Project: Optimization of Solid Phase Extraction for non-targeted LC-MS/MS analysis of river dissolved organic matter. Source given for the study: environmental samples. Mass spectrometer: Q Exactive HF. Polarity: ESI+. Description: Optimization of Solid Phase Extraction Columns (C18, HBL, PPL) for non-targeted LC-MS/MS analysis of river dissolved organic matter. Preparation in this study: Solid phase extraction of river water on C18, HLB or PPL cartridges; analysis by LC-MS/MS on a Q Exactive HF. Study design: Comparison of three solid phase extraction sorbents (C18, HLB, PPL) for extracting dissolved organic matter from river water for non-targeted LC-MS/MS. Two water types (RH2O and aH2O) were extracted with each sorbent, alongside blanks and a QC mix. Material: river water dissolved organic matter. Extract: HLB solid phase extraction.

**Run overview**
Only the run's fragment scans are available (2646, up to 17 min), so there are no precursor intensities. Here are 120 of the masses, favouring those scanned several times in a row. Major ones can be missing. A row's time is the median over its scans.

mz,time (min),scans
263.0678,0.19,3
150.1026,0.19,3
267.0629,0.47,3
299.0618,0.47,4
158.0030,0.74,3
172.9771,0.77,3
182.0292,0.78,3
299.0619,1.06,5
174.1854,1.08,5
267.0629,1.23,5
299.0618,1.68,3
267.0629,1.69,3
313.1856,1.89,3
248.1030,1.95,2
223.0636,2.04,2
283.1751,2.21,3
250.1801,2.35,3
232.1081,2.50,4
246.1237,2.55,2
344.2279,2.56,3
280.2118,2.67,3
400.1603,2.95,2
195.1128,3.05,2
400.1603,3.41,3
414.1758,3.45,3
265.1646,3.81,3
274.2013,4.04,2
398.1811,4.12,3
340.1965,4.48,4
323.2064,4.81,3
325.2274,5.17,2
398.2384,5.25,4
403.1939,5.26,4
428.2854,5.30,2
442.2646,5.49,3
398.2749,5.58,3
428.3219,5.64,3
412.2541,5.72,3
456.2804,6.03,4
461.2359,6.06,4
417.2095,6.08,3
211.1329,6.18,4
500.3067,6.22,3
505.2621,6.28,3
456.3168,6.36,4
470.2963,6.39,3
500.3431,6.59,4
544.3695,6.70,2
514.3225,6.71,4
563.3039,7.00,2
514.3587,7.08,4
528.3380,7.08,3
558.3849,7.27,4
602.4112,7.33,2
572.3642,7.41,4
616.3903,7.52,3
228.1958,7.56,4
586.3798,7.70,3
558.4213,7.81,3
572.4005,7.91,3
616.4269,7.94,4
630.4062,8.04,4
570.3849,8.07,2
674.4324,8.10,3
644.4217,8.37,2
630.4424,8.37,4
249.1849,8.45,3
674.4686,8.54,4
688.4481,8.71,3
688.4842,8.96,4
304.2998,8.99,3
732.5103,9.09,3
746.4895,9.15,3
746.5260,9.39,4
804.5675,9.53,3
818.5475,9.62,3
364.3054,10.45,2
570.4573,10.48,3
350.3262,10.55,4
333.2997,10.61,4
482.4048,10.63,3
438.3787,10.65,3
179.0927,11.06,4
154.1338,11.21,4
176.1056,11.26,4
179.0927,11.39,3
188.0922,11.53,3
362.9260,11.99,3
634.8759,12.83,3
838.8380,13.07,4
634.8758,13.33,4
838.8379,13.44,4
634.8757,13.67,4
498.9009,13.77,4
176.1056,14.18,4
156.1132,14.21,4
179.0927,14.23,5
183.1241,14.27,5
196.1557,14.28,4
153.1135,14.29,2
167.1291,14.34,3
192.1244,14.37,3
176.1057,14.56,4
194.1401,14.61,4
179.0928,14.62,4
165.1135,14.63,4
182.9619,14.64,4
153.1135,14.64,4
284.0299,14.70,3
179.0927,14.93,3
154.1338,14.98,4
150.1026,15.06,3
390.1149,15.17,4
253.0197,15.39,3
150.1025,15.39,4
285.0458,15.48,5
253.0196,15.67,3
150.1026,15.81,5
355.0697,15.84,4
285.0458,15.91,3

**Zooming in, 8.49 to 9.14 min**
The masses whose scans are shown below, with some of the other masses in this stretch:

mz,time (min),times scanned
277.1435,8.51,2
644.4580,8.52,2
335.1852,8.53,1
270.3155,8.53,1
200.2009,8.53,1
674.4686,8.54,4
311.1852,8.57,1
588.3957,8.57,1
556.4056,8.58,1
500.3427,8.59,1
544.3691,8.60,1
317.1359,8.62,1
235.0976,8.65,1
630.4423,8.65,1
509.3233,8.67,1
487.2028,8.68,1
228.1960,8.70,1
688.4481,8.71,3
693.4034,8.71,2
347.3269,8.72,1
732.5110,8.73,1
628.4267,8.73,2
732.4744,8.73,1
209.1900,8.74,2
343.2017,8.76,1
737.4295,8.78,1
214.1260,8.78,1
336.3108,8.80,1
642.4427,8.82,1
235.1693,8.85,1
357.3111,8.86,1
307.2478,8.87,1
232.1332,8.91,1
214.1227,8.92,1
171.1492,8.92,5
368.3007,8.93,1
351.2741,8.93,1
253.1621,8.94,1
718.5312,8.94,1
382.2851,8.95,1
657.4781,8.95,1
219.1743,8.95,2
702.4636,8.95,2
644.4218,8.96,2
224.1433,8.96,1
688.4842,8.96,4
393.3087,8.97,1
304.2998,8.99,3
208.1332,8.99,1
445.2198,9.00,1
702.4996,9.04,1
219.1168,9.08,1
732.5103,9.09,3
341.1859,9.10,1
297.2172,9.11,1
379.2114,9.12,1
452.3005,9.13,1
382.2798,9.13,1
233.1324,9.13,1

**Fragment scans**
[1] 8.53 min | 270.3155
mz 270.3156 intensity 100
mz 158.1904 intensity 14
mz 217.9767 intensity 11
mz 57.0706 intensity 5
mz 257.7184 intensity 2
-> The ion is C18H40N+. Estimated probability 1.00. Likely class: Organonitrogen compounds.
Peaks: m/z 270.3156 C18H40N+ (precursor); m/z 158.1904 C10H24N+; m/z 57.0706 C4H9+

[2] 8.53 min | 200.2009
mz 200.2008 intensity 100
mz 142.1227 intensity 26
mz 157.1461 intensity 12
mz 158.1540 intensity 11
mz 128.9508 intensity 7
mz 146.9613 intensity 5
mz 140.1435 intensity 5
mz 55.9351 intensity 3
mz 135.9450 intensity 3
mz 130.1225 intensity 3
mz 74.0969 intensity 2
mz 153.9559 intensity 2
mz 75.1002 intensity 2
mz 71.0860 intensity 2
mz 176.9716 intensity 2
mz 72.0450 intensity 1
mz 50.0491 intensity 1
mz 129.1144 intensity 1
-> Likely formula C12H25NO ([M+H]+, ion C12H26NO+). Estimated probability 0.95.
Peaks: m/z 200.2008 C12H26NO+ (precursor); m/z 158.1540 C9H20NO+ (C3H6 lost); m/z 142.1227 C8H16NO+ (C4H10 lost); m/z 140.1435 C9H18N+ (C3H8O lost); m/z 130.1225 C7H16NO+ (C5H10 lost); m/z 74.0969 C4H12N+; m/z 72.0450 C3H6NO+; m/z 71.0860 C5H11+

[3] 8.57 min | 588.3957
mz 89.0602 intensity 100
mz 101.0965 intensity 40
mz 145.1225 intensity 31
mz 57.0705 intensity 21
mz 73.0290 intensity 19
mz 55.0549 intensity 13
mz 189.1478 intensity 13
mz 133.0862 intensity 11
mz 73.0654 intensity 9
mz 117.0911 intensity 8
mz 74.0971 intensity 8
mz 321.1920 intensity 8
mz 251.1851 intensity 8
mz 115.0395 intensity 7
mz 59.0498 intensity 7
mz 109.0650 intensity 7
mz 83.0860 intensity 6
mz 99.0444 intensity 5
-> Likely formula C27H54O12 ([M+NH4]+, ion C27H58NO12+). Estimated probability 0.98.
Peaks: m/z 321.1920 C15H29O7+; m/z 251.1851 C12H27O5+; m/z 189.1478 C10H21O3+; m/z 145.1225 C8H17O2+; m/z 133.0862 C6H13O3+; m/z 117.0911 C6H13O2+; m/z 115.0395 C5H7O3+; m/z 109.0650 C7H9O+; m/z 101.0965 C6H13O+; m/z 99.0444 C5H7O2+; m/z 89.0602 C4H9O2+; m/z 83.0860 C6H11+; m/z 73.0654 C4H9O+; m/z 73.0290 C3H5O2+; m/z 59.0498 C3H7O+; m/z 57.0705 C4H9+; m/z 55.0549 C4H7+

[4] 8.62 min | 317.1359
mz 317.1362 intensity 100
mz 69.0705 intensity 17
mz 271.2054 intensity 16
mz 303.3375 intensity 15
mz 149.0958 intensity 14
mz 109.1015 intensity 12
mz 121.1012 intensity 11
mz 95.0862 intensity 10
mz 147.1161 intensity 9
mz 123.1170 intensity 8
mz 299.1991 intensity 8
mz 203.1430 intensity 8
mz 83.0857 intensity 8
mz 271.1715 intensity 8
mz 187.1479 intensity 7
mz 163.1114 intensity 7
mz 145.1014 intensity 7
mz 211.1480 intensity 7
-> Best ion formula, uncertain: C16H22NaO5+. This spectrum alone may not be enough to confirm it. Estimated probability 0.74.
Peaks: m/z 317.1362 C16H22NaO5+ (precursor); m/z 203.1430 C14H19O+; m/z 187.1479 C14H19+; m/z 163.1114 C11H15O+; m/z 149.0958 C10H13O+; m/z 147.1161 C11H15+; m/z 145.1014 C11H13+; m/z 123.1170 C9H15+; m/z 121.1012 C9H13+; m/z 109.1015 C8H13+; m/z 95.0862 C7H11+; m/z 83.0857 C6H11+; m/z 69.0705 C5H9+

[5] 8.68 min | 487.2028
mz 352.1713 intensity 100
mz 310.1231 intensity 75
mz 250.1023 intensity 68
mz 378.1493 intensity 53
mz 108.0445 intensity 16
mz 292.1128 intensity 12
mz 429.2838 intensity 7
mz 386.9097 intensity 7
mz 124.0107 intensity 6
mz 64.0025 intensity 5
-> Likely formula C29H27FN2O4 ([M+H]+, ion C29H28FN2O4+). Estimated probability 0.95.
Peaks: m/z 378.1493 C26H20NO2+; m/z 352.1713 C22H23FNO2+; m/z 310.1231 C22H16NO+; m/z 250.1023 C17H13FN+; m/z 108.0445 C6H6NO+
Possible structures for C29H27FN2O4 [M+H]+ (probability): CC(C)c1c(C(=O)Nc2ccc(O)cc2)c(-c2ccccc2)c(-c2ccc(F)cc2)n1CCC(=O)O (in silico), p=0.22; other, p=0.78

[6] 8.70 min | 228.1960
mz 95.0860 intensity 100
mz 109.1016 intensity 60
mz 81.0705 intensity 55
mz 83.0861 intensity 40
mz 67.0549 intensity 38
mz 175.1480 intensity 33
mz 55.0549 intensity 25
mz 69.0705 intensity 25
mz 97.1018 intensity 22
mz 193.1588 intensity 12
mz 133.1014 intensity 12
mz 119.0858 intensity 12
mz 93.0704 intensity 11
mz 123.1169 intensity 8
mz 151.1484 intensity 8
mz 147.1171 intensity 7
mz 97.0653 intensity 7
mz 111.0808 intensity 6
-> The ion is C13H26NO2+. Estimated probability 1.00. Likely class: Fatty Acyls.
Peaks: m/z 193.1588 C13H21O+ (H2O + NH3 lost); m/z 175.1480 C13H19+ (2 H2O + NH3 lost); m/z 151.1484 C11H19+ (C2H7NO2 lost); m/z 147.1171 C11H15+; m/z 133.1014 C10H13+; m/z 123.1169 C9H15+; m/z 119.0858 C9H11+; m/z 111.0808 C7H11O+; m/z 109.1016 C8H13+; m/z 97.1018 C7H13+; m/z 97.0653 C6H9O+; m/z 95.0860 C7H11+; m/z 93.0704 C7H9+; m/z 83.0861 C6H11+; m/z 81.0705 C6H9+; m/z 69.0705 C5H9+; m/z 67.0549 C5H7+; m/z 55.0549 C4H7+

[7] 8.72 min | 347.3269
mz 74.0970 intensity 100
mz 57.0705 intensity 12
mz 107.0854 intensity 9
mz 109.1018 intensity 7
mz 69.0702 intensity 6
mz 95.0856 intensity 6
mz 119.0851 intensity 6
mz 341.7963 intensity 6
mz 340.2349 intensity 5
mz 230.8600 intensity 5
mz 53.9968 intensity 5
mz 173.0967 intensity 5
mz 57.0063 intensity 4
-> Best ion formula, uncertain: C19H43N2O3+. Estimated probability 0.85.
Peaks: m/z 119.0851 C9H11+; m/z 109.1018 C8H13+; m/z 107.0854 C8H11+; m/z 95.0856 C7H11+; m/z 74.0970 C4H12N+; m/z 69.0702 C5H9+; m/z 57.0705 C4H9+; m/z 53.9968 C2NO+

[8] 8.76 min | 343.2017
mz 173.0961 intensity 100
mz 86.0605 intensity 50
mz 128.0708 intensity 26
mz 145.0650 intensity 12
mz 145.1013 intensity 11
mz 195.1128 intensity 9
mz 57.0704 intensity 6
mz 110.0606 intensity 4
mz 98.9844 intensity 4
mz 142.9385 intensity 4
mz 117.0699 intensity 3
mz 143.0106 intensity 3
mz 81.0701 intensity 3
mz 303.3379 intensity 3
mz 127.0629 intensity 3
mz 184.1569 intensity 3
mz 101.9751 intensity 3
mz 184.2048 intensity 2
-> Likely formula C20H26N2O3 ([M+H]+, ion C20H27N2O3+). Estimated probability 0.85.
Peaks: m/z 195.1128 C10H15N2O2+; m/z 173.0961 C12H13O+; m/z 145.1013 C11H13+; m/z 145.0650 C10H9O+; m/z 128.0708 C6H10NO2+; m/z 110.0606 C6H8NO+; m/z 86.0605 C4H8NO+; m/z 57.0704 C4H9+

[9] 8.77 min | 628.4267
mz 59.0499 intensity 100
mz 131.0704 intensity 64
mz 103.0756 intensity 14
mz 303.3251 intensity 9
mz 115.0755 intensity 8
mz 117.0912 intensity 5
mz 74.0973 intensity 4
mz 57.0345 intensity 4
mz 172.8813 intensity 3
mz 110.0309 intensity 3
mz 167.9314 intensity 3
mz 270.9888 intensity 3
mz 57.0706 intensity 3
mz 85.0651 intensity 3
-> Likely formula C30H58O12 ([M+NH4]+, ion C30H62NO12+). Estimated probability 0.97.
Peaks: m/z 131.0704 C6H11O3+; m/z 117.0912 C6H13O2+; m/z 115.0755 C6H11O2+; m/z 103.0756 C5H11O2+; m/z 59.0499 C3H7O+

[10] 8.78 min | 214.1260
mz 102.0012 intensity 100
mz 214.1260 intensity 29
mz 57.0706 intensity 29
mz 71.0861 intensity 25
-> Octhilinone, CCCCCCCCn1sccc1=O; C11H19NOS, [M+H]+. No standard was run. Estimated probability 0.97.
Peaks: m/z 214.1260 C11H20NOS+ (precursor); m/z 102.0012 C3H4NOS+; m/z 71.0861 C5H11+; m/z 57.0706 C4H9+
Possible structures for C11H19NOS [M+H]+ (probability): Octhilinone, CCCCCCCCn1sccc1=O, p=0.97; other, p=0.03

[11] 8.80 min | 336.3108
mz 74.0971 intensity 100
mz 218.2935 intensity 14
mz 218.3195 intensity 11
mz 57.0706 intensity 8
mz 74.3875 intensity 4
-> Best ion formula, uncertain: C18H42NO4+. Estimated probability 0.57.
Peaks: m/z 74.0971 C4H12N+; m/z 57.0706 C4H9+

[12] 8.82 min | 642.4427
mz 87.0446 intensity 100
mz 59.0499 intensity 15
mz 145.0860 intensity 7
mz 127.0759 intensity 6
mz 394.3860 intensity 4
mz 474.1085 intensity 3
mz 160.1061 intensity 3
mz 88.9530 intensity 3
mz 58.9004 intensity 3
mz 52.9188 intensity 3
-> By mass alone: 145.0860 C7H13O3+, 127.0759 C7H11O2+, 87.0446 C4H7O2+. No confident formula. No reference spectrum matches.

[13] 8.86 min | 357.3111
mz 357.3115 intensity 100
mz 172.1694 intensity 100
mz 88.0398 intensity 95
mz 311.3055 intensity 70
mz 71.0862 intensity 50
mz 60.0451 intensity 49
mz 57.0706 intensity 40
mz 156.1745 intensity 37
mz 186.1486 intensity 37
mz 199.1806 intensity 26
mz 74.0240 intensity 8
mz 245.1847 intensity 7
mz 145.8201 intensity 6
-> Likely formula C20H40N2O3 ([M+H]+, ion C20H41N2O3+). Estimated probability 0.99. Likely class: Carboxylic acids and derivatives.
Peaks: m/z 357.3115 C20H41N2O3+ (precursor); m/z 311.3055 C19H39N2O+ (CH2O2 lost); m/z 199.1806 C11H23N2O+; m/z 186.1486 C10H20NO2+; m/z 172.1694 C10H22NO+; m/z 156.1745 C10H22N+; m/z 88.0398 C3H6NO2+; m/z 74.0240 C2H4NO2+; m/z 71.0862 C5H11+; m/z 60.0451 C2H6NO+; m/z 57.0706 C4H9+

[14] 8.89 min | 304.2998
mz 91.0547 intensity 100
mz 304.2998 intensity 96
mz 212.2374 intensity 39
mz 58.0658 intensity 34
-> Benzododecinium, CCCCCCCCCCCC[N+](C)(C)Cc1ccccc1 or a close isomer (C21H38N, [M]+). Estimated probability 0.97. Likely class: Benzene and substituted derivatives.
Peaks: m/z 304.2998 C21H38N+ (precursor); m/z 212.2374 C14H30N+ (C7H8 lost); m/z 91.0547 C7H7+; m/z 58.0658 C3H8N+

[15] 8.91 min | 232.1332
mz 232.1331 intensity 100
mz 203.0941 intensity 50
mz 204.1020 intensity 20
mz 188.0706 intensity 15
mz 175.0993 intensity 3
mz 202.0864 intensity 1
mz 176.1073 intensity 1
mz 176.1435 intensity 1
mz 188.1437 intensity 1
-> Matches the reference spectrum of 7-Diethylamino-4-methylcoumarin. Formula C14H17NO2, ion [M+H]+, structure CCN(CC)c1ccc2c(C)cc(=O)oc2c1. (Phenylpropanoids and polyketides > Coumarins and derivatives).
Peaks: m/z 232.1331 C14H18NO2+ (precursor); m/z 204.1020 C12H14NO2+ (C2H4 lost); m/z 203.0941 C12H13NO2+•; m/z 202.0864 C12H12NO2+ (C2H6 lost); m/z 188.1437 C13H18N+ (CO2 lost); m/z 188.0706 C11H10NO2+ (C3H8 lost); m/z 176.1435 C12H18N+ (C2O2 lost); m/z 176.1073 C11H14NO+ (C3H4O lost)

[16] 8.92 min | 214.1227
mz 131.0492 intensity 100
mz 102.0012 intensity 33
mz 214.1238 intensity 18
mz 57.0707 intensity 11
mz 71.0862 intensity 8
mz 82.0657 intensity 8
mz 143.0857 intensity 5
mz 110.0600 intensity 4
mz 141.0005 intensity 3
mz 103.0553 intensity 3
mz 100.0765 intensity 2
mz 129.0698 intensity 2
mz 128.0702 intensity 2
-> The ion is C14H16NO+. Estimated probability 1.00.
Peaks: m/z 214.1238 C14H16NO+ (precursor); m/z 143.0857 C11H11+ (C3H5NO lost); m/z 131.0492 C9H7O+ (C5H9N lost); m/z 82.0657 C5H8N+; m/z 71.0862 C5H11+; m/z 57.0707 C4H9+

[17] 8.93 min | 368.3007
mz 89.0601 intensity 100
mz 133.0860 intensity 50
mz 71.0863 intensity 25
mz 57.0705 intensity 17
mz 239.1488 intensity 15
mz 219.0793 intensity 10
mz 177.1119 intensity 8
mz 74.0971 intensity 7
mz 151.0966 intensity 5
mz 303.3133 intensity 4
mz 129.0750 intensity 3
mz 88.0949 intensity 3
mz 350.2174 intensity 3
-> [M+NH4]+ of C18H38O6; best candidate, uncertain: 3,6,9,12,15-Pentaoxatricosan-1-ol, CCCCCCCCOCCOCCOCCOCCOCCO. Estimated probability 0.70. Likely class: Organooxygen compounds.
Peaks: m/z 239.1488 C10H23O6+; m/z 177.1119 C8H17O4+; m/z 151.0966 C6H15O4+; m/z 133.0860 C6H13O3+; m/z 89.0601 C4H9O2+; m/z 71.0863 C5H11+; m/z 57.0705 C4H9+
Possible structures for C18H38O6 [M+NH4]+ (probability): 3,6,9,12,15-Pentaoxatricosan-1-ol, CCCCCCCCOCCOCCOCCOCCOCCO, p=0.70; other, p=0.30

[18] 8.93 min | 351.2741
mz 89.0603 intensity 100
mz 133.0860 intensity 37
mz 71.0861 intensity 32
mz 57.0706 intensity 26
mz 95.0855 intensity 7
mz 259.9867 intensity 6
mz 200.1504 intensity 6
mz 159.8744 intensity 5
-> Elutes with scan 17, and the two masses fit one molecule, C18H38O6, as [M+NH4]+ there and [M+H]+ here. So this ion is probably C18H39O6+.
Peaks: m/z 133.0860 C6H13O3+; m/z 95.0855 C7H11+; m/z 89.0603 C4H9O2+; m/z 71.0861 C5H11+; m/z 57.0706 C4H9+
Possible structures for C18H38O6 [M+H]+ (probability): 3,6,9,12,15-Pentaoxatricosan-1-ol, CCCCCCCCOCCOCCOCCOCCOCCO, p=0.46; other, p=0.54

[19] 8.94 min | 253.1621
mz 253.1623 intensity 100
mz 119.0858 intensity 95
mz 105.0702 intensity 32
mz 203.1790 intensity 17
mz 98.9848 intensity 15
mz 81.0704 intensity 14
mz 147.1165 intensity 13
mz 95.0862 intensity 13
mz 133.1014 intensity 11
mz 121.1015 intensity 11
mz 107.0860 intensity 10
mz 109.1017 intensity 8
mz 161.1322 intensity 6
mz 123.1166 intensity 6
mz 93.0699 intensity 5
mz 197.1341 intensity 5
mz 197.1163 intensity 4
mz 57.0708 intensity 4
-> Best ion formula, uncertain: C15H25OS+. Estimated probability 0.85.
Peaks: m/z 253.1623 C15H25OS+ (precursor); m/z 203.1790 C15H23+ (H2OS lost); m/z 161.1322 C12H17+ (C3H8OS lost); m/z 147.1165 C11H15+; m/z 133.1014 C10H13+; m/z 123.1166 C9H15+; m/z 121.1015 C9H13+; m/z 119.0858 C9H11+; m/z 109.1017 C8H13+; m/z 107.0860 C8H11+; m/z 105.0702 C8H9+; m/z 95.0862 C7H11+; m/z 93.0699 C7H9+; m/z 81.0704 C6H9+; m/z 57.0708 C4H9+

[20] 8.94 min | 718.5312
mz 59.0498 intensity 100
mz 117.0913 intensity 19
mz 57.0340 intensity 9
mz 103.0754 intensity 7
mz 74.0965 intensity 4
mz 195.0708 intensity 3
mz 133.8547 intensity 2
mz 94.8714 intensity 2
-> Likely formula C35H72O13 ([M+NH4]+, ion C35H76NO13+). Estimated probability 0.77.
Peaks: m/z 117.0913 C6H13O2+; m/z 103.0754 C5H11O2+; m/z 59.0498 C3H7O+; m/z 57.0340 C3H5O+
Possible structures for C35H72O13 [M+NH4]+ (probability): CC(O)COC(C)COC(C)COC(C)COC(C)COC(C)COC(C)COC(C)COC(C)COC(C)COC(C)COCCO (in silico), p=0.11; CC(CO)OCC(C)OCC(C)OCC(C)OCC(C)OCC(C)OCC(C)OCC(C)OCC(C)OCC(C)OCC(C)OCCO (in silico), p=0.09; other, p=0.80

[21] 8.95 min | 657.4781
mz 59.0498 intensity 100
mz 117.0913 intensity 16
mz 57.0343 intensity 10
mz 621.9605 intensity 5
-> PPG (11), CC(O)COC(C)COC(C)COC(C)COC(C)COC(C)COC(C)COC(C)COC(C)COC(C)COC(C)CO; C33H68O12, [M+H]+. No standard was run. Estimated probability 0.96. Likely class: Organooxygen compounds.
Peaks: m/z 117.0913 C6H13O2+; m/z 59.0498 C3H7O+; m/z 57.0343 C3H5O+
Possible structures for C33H68O12 [M+H]+ (probability): PPG (11), CC(O)COC(C)COC(C)COC(C)COC(C)COC(C)COC(C)COC(C)COC(C)COC(C)COC(C)CO, p=0.96; other, p=0.04

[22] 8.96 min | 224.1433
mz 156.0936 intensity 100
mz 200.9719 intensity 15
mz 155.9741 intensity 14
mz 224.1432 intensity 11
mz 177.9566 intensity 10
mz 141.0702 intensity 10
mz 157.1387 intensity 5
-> Best ion formula, uncertain: C16H18N+. Estimated probability 0.82.
Peaks: m/z 224.1432 C16H18N+ (precursor); m/z 156.0936 C12H12+•; m/z 141.0702 C11H9+ (C5H9N lost)

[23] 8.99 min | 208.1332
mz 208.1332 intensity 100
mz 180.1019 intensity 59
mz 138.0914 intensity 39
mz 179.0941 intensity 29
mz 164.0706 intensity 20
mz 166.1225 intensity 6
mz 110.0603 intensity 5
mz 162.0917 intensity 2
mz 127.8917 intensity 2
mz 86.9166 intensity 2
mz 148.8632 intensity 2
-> The ion is C12H18NO2+. Estimated probability 1.00. Likely class: Organooxygen compounds.
Peaks: m/z 208.1332 C12H18NO2+ (precursor); m/z 180.1019 C10H14NO2+ (C2H4 lost); m/z 179.0941 C10H13NO2+•; m/z 166.1225 C10H16NO+ (C2H2O lost); m/z 164.0706 C9H10NO2+ (C3H8 lost); m/z 138.0914 C8H12NO+ (C4H6O lost); m/z 110.0603 C6H8NO+ (C6H10O lost)

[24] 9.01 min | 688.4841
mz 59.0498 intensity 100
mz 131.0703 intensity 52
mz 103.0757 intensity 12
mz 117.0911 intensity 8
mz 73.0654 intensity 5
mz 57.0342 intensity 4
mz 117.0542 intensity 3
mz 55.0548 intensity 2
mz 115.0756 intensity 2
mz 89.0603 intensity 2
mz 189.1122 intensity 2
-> Likely formula C33H66O13 ([M+NH4]+, ion C33H70NO13+). Estimated probability 0.95. Likely class: Organooxygen compounds.
Peaks: m/z 131.0703 C6H11O3+; m/z 117.0911 C6H13O2+; m/z 103.0757 C5H11O2+; m/z 73.0654 C4H9O+; m/z 59.0498 C3H7O+; m/z 57.0342 C3H5O+
Possible structures for C33H66O13 [M+NH4]+ (probability): CC(O)COC(C)COC(C)COC(C)COC(C)COC(C)COC(C)COC(C)COC(C)COC(C)COC(C)C(=O)O (in silico), p=0.10; CC(O)COC(C)COC(C)COC(C)COC(C)COC(C)COC(C)COC(C)COC(C)COC(C)COCCC(=O)O, p=0.08; other, p=0.82

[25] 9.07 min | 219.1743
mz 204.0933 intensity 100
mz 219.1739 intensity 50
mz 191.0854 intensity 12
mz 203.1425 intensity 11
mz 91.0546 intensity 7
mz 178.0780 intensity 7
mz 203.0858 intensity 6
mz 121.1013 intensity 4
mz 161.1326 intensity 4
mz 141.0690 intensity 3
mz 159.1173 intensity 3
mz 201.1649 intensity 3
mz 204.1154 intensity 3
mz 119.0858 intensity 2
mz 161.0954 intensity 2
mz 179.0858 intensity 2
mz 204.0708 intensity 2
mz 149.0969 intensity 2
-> Likely formula C15H22O ([M+H]+, ion C15H23O+).

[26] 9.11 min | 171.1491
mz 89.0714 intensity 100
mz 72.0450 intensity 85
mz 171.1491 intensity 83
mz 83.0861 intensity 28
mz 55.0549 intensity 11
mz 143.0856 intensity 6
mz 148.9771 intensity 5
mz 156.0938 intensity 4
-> Likely formula C9H18N2O ([M+H]+, ion C9H19N2O+). Estimated probability 0.90.
Peaks: m/z 171.1491 C9H19N2O+ (precursor); m/z 89.0714 C3H9N2O+ (C6H10 lost); m/z 83.0861 C6H11+ (C3H8N2O lost); m/z 72.0450 C3H6NO+ (C6H13N lost); m/z 55.0549 C4H7+
Possible structures for C9H18N2O [M+H]+ (probability): 3-Cyclohexyl-1,1-dimethylurea, CN(C)C(=O)NC1CCCCC1, p=0.24; other, p=0.76

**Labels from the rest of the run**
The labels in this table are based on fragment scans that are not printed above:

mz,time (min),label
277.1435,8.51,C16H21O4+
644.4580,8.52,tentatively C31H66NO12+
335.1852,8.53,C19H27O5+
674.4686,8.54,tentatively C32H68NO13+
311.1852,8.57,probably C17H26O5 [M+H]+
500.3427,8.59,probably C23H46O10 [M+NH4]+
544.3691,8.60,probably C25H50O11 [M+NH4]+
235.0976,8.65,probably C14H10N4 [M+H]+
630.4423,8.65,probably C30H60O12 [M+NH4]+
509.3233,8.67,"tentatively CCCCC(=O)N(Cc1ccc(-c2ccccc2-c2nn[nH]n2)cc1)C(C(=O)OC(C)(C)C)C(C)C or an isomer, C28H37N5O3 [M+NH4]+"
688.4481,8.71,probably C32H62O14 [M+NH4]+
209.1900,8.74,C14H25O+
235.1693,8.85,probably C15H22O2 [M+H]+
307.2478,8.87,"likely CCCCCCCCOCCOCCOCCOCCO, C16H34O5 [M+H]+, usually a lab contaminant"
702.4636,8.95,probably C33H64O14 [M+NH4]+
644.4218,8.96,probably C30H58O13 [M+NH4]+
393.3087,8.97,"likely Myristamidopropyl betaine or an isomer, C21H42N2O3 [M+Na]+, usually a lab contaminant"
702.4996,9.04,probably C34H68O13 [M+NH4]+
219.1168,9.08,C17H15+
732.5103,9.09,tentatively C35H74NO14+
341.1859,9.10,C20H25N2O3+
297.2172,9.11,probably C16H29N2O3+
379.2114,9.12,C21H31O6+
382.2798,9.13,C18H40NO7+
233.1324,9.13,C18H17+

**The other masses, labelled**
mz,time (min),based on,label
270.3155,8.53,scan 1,C18H40N+
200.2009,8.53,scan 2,probably C12H25NO [M+H]+
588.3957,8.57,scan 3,probably C27H54O12 [M+NH4]+
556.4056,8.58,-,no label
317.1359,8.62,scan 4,tentatively C16H22NaO5+
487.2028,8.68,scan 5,probably C29H27FN2O4 [M+H]+
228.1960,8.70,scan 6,C13H26NO2+
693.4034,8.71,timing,probably [M+Na]+ of the molecule that gives 688.4481 (C32H62O14)
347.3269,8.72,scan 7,tentatively C19H43N2O3+
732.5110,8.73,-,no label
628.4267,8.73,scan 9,probably C30H58O12 [M+NH4]+
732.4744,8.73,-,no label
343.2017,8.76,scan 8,probably C20H26N2O3 [M+H]+
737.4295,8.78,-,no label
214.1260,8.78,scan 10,"Octhilinone, C11H19NOS [M+H]+, usually a lab contaminant"
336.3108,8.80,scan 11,tentatively C18H42NO4+
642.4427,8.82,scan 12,no label
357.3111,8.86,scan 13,probably C20H40N2O3 [M+H]+
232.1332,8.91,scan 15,"putatively 7-Diethylamino-4-methylcoumarin, C14H17NO2 [M+H]+, usually a lab contaminant"
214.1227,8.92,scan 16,C14H16NO+
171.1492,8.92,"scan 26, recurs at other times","probably C9H18N2O [M+H]+ (perhaps background, or a peak's tail)"
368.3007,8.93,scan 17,"tentatively 3,6,9,12,15-Pentaoxatricosan-1-ol, C18H38O6 [M+NH4]+, usually a lab contaminant"
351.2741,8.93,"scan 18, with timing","probably [M+H]+ of the molecule that gives 368.3007 (tentatively 3,6,9,12,15-Pentaoxatricosan-1-ol), usually a lab contaminant"
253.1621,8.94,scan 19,tentatively C15H25OS+
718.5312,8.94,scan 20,probably C35H72O13 [M+NH4]+
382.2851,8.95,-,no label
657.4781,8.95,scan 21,"PPG (11), C33H68O12 [M+H]+, usually a lab contaminant"
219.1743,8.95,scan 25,probably C15H22O [M+H]+
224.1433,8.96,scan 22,tentatively C16H18N+
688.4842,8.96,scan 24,probably C33H66O13 [M+NH4]+
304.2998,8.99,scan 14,"Benzododecinium or an isomer, C21H38N [M]+, usually a lab contaminant"
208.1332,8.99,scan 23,C12H18NO2+
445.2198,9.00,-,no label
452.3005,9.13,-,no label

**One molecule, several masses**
- At 8.71 min, 2 masses probably come from one molecule, C32H62O14: 688.4481 [M+NH4]+ and 693.4034 [M+Na]+.
- At 8.93 min, 2 masses probably come from one molecule, tentatively 3,6,9,12,15-Pentaoxatricosan-1-ol (C18H38O6), usually a lab contaminant: 368.3007 [M+NH4]+ and 351.2741 [M+H]+.